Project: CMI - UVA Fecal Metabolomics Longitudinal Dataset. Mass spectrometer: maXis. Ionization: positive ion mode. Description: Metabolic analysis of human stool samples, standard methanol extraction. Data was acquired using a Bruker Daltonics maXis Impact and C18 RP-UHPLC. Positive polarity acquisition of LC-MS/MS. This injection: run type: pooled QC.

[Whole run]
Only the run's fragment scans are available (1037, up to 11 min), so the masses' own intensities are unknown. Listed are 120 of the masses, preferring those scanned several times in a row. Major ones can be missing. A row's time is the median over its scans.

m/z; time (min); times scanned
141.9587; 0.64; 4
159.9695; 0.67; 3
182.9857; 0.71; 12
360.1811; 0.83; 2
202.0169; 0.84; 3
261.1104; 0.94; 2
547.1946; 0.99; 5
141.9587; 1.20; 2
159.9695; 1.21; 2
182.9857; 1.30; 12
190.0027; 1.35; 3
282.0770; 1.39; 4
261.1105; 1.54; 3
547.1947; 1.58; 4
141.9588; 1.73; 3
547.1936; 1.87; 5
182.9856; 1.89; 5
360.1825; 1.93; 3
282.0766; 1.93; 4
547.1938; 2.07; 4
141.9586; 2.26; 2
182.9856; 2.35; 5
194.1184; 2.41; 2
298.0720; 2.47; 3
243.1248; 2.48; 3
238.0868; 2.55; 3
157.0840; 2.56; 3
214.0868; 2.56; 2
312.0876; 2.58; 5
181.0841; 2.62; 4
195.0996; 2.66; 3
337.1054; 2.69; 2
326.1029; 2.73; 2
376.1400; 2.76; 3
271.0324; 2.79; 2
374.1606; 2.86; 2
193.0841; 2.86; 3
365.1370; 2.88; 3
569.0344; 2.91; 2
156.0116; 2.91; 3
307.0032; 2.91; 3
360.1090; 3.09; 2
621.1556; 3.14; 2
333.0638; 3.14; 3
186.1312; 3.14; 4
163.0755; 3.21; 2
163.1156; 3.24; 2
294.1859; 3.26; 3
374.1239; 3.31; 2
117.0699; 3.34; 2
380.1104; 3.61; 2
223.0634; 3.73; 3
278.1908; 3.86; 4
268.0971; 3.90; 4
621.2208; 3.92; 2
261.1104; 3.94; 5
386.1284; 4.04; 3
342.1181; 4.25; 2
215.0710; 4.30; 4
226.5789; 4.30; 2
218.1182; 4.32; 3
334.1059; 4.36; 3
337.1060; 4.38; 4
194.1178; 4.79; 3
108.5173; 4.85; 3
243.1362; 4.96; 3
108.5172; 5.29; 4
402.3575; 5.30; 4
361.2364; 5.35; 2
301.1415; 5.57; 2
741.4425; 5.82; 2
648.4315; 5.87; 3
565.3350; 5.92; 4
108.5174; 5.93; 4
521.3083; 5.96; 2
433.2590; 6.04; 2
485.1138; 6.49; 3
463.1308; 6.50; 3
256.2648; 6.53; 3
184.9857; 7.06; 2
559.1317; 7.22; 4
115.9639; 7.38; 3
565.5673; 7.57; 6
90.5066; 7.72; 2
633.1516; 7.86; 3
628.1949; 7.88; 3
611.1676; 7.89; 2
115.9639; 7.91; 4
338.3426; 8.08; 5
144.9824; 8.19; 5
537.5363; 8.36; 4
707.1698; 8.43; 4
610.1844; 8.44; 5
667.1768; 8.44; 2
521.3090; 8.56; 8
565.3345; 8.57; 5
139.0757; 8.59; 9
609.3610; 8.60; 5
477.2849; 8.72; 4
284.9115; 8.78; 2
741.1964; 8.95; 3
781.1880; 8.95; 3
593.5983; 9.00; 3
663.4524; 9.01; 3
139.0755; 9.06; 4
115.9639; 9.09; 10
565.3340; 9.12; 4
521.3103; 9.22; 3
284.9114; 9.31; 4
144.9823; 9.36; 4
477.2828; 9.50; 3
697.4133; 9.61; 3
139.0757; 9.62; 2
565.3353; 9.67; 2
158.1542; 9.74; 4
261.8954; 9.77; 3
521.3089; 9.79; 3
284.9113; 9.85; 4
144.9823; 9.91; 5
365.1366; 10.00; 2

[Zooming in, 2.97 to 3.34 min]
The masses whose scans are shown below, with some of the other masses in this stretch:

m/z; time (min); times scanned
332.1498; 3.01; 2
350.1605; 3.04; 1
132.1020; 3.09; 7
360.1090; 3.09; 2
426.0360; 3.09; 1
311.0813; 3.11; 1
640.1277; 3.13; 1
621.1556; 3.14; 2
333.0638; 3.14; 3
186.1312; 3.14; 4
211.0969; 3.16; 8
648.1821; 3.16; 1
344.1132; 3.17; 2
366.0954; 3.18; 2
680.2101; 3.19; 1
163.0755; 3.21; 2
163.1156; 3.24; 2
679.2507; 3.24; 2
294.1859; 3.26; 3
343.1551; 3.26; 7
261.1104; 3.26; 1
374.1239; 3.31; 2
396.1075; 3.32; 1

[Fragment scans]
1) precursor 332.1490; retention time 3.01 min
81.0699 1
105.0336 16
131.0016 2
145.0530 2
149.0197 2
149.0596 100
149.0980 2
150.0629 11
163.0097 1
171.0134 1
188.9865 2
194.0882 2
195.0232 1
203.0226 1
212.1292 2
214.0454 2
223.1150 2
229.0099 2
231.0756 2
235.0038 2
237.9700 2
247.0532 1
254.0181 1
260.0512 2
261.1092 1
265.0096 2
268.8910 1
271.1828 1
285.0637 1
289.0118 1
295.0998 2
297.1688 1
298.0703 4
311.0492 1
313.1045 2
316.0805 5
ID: Ion formula C18H22NO5+; adduct and structure open. This scan alone may not settle the call. (p = 0.91).
Peak formulas, by exact mass:
  149.0596 C9H9O2+ loss of C9H13NO3
  105.0336 C7H5O+

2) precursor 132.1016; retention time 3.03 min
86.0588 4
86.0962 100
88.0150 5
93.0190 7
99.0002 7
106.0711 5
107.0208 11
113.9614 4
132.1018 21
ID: C6H14NO2+; most likely C6H13NO2 as [M+H]+. No structure assigned. (p = 0.97). Class: Carboxylic acids and derivatives.
Peak formulas, by exact mass:
  132.1018 precursor
  86.0962 C5H12N+ loss of CH2O2
Possible structures for C6H13NO2 [M+H]+ (probability):
  Isoleucine, CCC(C)C(N)C(=O)O 13%
  Leucine, CC(C)CC(N)C(=O)O 5%
  other 82%

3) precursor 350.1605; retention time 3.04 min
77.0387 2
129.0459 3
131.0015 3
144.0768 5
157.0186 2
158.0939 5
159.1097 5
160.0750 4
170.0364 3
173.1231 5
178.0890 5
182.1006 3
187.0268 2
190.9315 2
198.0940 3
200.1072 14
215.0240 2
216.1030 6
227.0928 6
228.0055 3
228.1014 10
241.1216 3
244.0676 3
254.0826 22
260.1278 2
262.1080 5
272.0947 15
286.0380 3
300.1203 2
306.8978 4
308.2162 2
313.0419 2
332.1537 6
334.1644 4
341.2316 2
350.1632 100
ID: Formula candidates: C10H30N3O6P2+, score 0.20. Low-mass fragments fit 77.0387 C6H5+.

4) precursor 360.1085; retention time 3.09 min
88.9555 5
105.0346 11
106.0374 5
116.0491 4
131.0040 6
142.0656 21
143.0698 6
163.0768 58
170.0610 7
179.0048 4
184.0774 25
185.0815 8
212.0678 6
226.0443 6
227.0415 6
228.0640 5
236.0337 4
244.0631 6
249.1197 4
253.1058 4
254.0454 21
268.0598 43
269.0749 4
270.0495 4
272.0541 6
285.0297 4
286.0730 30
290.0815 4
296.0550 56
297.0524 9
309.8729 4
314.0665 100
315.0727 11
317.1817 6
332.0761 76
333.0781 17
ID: Mass differences fit C2H4 to 332.0761, C2H6O to 314.0665, C6H8O6 to 184.0774. Low-mass fragments fit 142.0656 C10H8N+.

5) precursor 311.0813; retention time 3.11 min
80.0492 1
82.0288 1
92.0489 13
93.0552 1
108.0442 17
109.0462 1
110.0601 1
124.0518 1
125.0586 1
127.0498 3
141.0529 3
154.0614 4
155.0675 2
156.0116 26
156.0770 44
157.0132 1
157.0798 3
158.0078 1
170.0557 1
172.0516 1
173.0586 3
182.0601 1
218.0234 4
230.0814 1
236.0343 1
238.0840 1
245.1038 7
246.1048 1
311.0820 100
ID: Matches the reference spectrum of Sulfadimethoxine. Formula C12H14N4O4S, ion [M+H]+, structure COc1cc(NS(=O)(=O)c2ccc(N)cc2)nc(OC)n1. The isomer Sulfadoxine (COc1ncnc(NS(=O)(=O)c2ccc(N)cc2)c1OC) fits about as well. Compound class: Benzenoids / Benzene and substituted derivatives.
Peak formulas, by exact mass:
  311.0820 precursor
  245.1038 C12H13N4O2+ loss of H2O2S
  218.0234 C6H8N3O4S+ loss of C6H7N
  156.0770 C6H10N3O2+ loss of C6H5NO2S
  156.0116 C6H6NO2S+ loss of C6H9N3O2
  154.0614 C6H8N3O2+ loss of C6H7NO2S
  127.0498 C5H7N2O2+ loss of C7H8N2O2S
  110.0601 C6H8NO+
  108.0442 C6H6NO+
  92.0489 C6H6N+
  80.0492 C5H6N+

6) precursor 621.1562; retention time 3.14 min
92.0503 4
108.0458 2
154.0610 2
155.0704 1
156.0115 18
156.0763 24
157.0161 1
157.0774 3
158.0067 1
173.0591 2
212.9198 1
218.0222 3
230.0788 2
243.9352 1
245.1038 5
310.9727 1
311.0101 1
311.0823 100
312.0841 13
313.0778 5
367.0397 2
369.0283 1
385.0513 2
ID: Comes out with scan 5, and the two masses fit one molecule, C12H14N4O4S, as [M+H]+ there and [2M+H]+ here. So this ion is probably C24H29N8O8S2+.
Peak formulas, by exact mass:
  156.0763 C6H10N3O2+
  156.0115 C6H6NO2S+

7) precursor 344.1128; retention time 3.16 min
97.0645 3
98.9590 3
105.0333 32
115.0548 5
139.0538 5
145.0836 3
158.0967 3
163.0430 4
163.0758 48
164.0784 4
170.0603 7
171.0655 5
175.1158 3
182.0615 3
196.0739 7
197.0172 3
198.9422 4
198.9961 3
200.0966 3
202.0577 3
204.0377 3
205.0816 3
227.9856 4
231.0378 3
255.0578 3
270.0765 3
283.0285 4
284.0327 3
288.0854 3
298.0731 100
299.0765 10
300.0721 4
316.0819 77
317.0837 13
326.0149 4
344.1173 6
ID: C18H18NO6+; most likely C18H17NO6 as [M+H]+. No structure assigned. This scan alone may not settle the call. (p = 0.72).
Peak formulas, by exact mass:
  316.0819 C16H14NO6+ loss of C2H4
  171.0655 C8H11O4+ loss of C10H7NO2
  170.0603 C11H8NO+ loss of C7H10O5
  163.0758 C10H11O2+ loss of C8H7NO4
  139.0538 C11H7+
  115.0548 C9H7+
  105.0333 C7H5O+
Possible structures for C18H17NO6 [M+H]+ (probability):
  CCOC(=O)C1=C(N)Oc2c(oc(CO)cc2=O)C1c1ccccc1 14%
  other 86%

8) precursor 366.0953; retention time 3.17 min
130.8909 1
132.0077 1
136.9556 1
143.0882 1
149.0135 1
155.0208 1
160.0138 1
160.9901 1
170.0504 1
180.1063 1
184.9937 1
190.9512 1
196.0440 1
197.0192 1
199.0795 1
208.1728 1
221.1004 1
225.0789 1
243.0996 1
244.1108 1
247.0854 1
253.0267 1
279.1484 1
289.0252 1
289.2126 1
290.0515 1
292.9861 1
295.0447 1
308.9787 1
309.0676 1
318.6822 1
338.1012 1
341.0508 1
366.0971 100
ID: Comes out with scan 7, and together they fit one molecule, C18H17NO6, as [M+H]+ there and [M+Na]+ here. The ion is then C18H17NNaO6+.

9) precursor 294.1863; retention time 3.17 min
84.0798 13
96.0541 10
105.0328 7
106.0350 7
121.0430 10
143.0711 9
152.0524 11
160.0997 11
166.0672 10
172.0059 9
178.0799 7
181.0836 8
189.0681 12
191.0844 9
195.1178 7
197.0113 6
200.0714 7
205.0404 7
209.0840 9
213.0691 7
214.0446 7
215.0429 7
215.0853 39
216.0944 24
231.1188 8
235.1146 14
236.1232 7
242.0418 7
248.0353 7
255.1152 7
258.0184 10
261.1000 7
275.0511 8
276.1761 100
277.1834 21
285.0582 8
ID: C20H24NO+; most likely C20H23NO as [M+H]+. No structure assigned. (p = 0.91).
Peak formulas, by exact mass:
  277.1834 C20H23N+•
  276.1761 C20H22N+ loss of H2O
  216.0944 C17H12+•
  195.1178 C15H15+ loss of C5H9NO
  191.0844 C15H11+ loss of C5H13NO
  105.0328 C7H5O+ loss of C13H19N
  84.0798 C5H10N+
Possible structures for C20H23NO [M+H]+ (probability):
  E-10-Hydroxyamitriptyline, CN(C)CCC=C1c2ccccc2CC(O)c2ccccc21 50%
  Quifenadine, OC(c1ccccc1)(c1ccccc1)C1CN2CCC1CC2 10%
  CN(C)CCCC1(O)c2ccccc2C=Cc2ccccc21 7%
  other 33%

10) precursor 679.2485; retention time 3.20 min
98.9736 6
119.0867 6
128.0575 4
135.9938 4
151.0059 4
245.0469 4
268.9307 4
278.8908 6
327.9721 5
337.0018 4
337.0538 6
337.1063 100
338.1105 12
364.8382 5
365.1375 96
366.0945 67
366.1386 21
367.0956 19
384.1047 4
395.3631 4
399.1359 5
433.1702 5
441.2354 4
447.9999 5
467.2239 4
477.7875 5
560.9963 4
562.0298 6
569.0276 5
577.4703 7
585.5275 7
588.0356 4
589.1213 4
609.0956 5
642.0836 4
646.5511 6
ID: No annotation.

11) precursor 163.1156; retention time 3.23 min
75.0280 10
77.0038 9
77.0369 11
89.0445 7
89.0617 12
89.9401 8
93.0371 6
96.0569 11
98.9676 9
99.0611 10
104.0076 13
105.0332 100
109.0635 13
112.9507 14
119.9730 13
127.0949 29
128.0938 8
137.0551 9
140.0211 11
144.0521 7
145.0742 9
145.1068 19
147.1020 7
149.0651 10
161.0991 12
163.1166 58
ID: Mass differences fit 2 H2O to 127.0949.

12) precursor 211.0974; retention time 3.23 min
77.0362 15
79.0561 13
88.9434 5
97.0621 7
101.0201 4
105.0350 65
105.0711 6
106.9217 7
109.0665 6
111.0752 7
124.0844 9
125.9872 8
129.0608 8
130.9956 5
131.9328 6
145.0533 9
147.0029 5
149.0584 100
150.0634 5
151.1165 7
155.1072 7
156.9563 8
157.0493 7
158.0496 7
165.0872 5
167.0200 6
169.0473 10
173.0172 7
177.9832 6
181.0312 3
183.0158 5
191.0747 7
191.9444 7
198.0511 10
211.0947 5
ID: Ion formula C11H15O4+; adduct and structure open. This scan alone may not settle the call.

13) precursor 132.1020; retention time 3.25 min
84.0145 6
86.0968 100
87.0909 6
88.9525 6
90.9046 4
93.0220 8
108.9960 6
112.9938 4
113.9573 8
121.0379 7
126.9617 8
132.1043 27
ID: C6H14NO2+; most likely C6H13NO2 as [M+H]+. No structure assigned. (p = 0.98).
Peak formulas, by exact mass:
  86.0968 C5H12N+ loss of CH2O2
Possible structures for C6H13NO2 [M+H]+ (probability):
  Isoleucine, CCC(C)C(N)C(=O)O 13%
  Leucine, CC(C)CC(N)C(=O)O 6%
  other 81%

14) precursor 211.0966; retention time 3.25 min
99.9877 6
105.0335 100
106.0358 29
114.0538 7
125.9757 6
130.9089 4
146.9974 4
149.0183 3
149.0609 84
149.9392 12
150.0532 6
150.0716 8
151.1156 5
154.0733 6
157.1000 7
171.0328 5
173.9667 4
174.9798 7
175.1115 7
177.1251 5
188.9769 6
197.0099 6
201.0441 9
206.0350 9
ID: Ion formula C11H15O4+; adduct and structure open. This scan alone may not settle the call.

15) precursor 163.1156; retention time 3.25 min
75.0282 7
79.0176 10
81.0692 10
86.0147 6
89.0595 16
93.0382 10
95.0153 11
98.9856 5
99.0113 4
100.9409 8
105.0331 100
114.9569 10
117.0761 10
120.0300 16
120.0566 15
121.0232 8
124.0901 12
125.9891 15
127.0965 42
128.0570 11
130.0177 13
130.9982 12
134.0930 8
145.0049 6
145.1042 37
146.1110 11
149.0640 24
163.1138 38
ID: Best ion formula, uncertain: C8H19OS+. The call may need more than this one scan. Much of the strong signal is not assigned to this ion.

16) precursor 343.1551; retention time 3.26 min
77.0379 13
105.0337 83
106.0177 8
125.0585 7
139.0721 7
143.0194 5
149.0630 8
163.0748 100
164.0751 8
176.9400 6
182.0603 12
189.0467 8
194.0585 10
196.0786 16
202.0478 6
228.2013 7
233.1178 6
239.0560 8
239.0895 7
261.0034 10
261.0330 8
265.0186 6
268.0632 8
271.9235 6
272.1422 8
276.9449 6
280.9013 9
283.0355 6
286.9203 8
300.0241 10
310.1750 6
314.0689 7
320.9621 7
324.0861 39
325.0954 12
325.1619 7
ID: [M+H]+ of C20H22O5; probably Di(propylene glycol) dibenzoate, CC(COCC(C)OC(=O)c1ccccc1)OC(=O)c1ccccc1 or a near isomer. (p = 0.74).
Peak formulas, by exact mass:
  233.1178 C14H17O3+ loss of C6H6O2
  163.0748 C10H11O2+ loss of C10H12O3
  105.0337 C7H5O+
  77.0379 C6H5+
Possible structures for C20H22O5 [M+H]+ (probability):
  Di(propylene glycol) dibenzoate, CC(COCC(C)OC(=O)c1ccccc1)OC(=O)c1ccccc1 43%
  3-(3-benzoyloxypropoxy)propyl benzoate, O=C(OCCCOCCCOC(=O)c1ccccc1)c1ccccc1 10%
  3-(2-benzoyloxypropoxy)propyl benzoate, CC(COCCCOC(=O)c1ccccc1)OC(=O)c1ccccc1 10%
  2-(2-benzoyloxypropoxy)propyl benzoate, CC(COC(=O)c1ccccc1)OCC(C)OC(=O)c1ccccc1 9%
  other 28%

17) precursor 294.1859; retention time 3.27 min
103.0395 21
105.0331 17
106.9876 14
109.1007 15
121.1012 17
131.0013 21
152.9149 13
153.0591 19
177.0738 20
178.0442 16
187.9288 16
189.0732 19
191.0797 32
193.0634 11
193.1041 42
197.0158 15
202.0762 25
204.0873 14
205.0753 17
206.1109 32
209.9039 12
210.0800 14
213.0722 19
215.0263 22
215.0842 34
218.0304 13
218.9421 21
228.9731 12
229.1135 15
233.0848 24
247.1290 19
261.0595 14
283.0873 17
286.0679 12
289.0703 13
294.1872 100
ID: Best ion formula, uncertain: C20H24NO+. Much of the strong signal is not assigned to this ion.

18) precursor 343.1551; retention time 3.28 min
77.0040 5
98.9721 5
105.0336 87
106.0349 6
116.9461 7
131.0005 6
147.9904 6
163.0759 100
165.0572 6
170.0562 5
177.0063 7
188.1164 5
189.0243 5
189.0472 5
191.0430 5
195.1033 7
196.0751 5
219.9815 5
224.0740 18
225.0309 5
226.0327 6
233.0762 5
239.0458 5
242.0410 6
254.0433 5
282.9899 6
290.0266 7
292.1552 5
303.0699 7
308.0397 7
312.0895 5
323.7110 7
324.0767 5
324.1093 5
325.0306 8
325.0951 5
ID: [M+H]+ of C20H22O5; probably Di(propylene glycol) dibenzoate, CC(COCC(C)OC(=O)c1ccccc1)OC(=O)c1ccccc1 or a near isomer. (p = 0.74).
Peak formulas, by exact mass:
  163.0759 C10H11O2+ loss of C10H12O3
  105.0336 C7H5O+
Possible structures for C20H22O5 [M+H]+ (probability):
  Di(propylene glycol) dibenzoate, CC(COCC(C)OC(=O)c1ccccc1)OC(=O)c1ccccc1 35%
  2-(2-benzoyloxypropoxy)propyl benzoate, CC(COC(=O)c1ccccc1)OCC(C)OC(=O)c1ccccc1 22%
  3-(3-benzoyloxypropoxy)propyl benzoate, O=C(OCCCOCCCOC(=O)c1ccccc1)c1ccccc1 10%
  other 33%

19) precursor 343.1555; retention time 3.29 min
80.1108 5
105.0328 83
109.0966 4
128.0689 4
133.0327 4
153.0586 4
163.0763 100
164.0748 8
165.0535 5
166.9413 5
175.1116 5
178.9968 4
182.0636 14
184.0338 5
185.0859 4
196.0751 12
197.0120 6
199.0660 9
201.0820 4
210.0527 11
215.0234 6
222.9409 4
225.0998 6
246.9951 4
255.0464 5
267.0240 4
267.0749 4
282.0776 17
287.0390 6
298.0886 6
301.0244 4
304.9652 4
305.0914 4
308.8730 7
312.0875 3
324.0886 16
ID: [M+H]+ of C20H22O5; probably Di(propylene glycol) dibenzoate, CC(COCC(C)OC(=O)c1ccccc1)OC(=O)c1ccccc1 or a near isomer. (p = 0.74).
Peak formulas, by exact mass:
  210.0527 C10H10O5+•
  175.1116 C12H15O+ loss of C8H8O4
  165.0535 C9H9O3+ loss of C11H14O2
  163.0763 C10H11O2+ loss of C10H12O3
  105.0328 C7H5O+
Possible structures for C20H22O5 [M+H]+ (probability):
  Di(propylene glycol) dibenzoate, CC(COCC(C)OC(=O)c1ccccc1)OC(=O)c1ccccc1 40%
  2-(2-benzoyloxypropoxy)propyl benzoate, CC(COC(=O)c1ccccc1)OCC(C)OC(=O)c1ccccc1 24%
  3-(3-benzoyloxypropoxy)propyl benzoate, O=C(OCCCOCCCOC(=O)c1ccccc1)c1ccccc1 9%
  other 27%

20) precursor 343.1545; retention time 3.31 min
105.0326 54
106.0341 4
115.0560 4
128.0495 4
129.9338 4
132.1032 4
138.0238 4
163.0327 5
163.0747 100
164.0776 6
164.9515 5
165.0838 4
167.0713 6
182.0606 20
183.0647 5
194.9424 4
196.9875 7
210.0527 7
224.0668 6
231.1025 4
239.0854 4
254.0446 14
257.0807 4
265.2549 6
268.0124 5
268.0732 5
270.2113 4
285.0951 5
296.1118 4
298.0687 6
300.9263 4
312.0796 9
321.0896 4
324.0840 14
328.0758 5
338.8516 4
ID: [M+H]+ of C20H22O5; a weak lead is Di(propylene glycol) dibenzoate, CC(COCC(C)OC(=O)c1ccccc1)OC(=O)c1ccccc1 or something close to it. (p = 0.64).
Peak formulas, by exact mass:
  257.0807 C15H13O4+ loss of C5H10O
  231.1025 C14H15O3+ loss of C6H8O2
  167.0713 C9H11O3+ loss of C11H12O2
  163.0747 C10H11O2+ loss of C10H12O3
  105.0326 C7H5O+
Possible structures for C20H22O5 [M+H]+ (probability):
  Di(propylene glycol) dibenzoate, CC(COCC(C)OC(=O)c1ccccc1)OC(=O)c1ccccc1 43%
  2-(2-benzoyloxypropoxy)propyl benzoate, CC(COC(=O)c1ccccc1)OCC(C)OC(=O)c1ccccc1 20%
  3-(3-benzoyloxypropoxy)propyl benzoate, O=C(OCCCOCCCOC(=O)c1ccccc1)c1ccccc1 10%
  other 27%

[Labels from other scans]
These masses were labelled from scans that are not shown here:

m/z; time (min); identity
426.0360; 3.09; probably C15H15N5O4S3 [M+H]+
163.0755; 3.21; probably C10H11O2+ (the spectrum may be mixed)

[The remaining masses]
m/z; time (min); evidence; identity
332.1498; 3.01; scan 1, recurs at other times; probably C18H22NO5+ (perhaps background, or a peak's tail)
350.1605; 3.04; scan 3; unknown
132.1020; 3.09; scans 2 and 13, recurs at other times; probably C6H13NO2 [M+H]+ (perhaps background, or a peak's tail)
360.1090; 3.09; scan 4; unknown
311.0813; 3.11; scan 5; putatively Sulfadimethoxine or an isomer, C12H14N4O4S [M+H]+, often an added standard
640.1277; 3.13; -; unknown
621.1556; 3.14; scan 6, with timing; probably [2M+H]+ of the molecule that gives 311.0813 (putatively Sulfadimethoxine or an isomer), often an added standard
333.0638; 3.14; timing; probably [M+Na]+ of the molecule that gives 311.0813 (putatively Sulfadimethoxine or an isomer), often an added standard
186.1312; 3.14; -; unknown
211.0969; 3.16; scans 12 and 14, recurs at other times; probably C11H15O4+ (perhaps background, or a peak's tail)
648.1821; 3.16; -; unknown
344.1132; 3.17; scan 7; probably C18H17NO6 [M+H]+
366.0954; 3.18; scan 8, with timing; probably [M+Na]+ of the molecule that gives 344.1132 (C18H17NO6)
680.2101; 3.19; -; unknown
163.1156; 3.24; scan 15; tentatively C8H19OS+ (the spectrum may be mixed)
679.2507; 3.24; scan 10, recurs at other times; unknown (perhaps background, or a peak's tail)
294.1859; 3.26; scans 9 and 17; probably C20H23NO [M+H]+
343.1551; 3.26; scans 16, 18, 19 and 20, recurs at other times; likely Di(propylene glycol) dibenzoate or an isomer, C20H22O5 [M+H]+, usually a lab contaminant (perhaps background, or a peak's tail)
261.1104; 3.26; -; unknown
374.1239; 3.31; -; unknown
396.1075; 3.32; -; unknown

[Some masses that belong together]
- At 3.11 min, 3 masses probably come from one molecule, putatively Sulfadimethoxine or an isomer (C12H14N4O4S), often an added standard: 311.0813 [M+H]+, 333.0638 [M+Na]+ and 621.1556 [2M+H]+.
- At 3.17 min, 2 masses probably come from one molecule, C18H17NO6: 344.1132 [M+H]+ and 366.0954 [M+Na]+.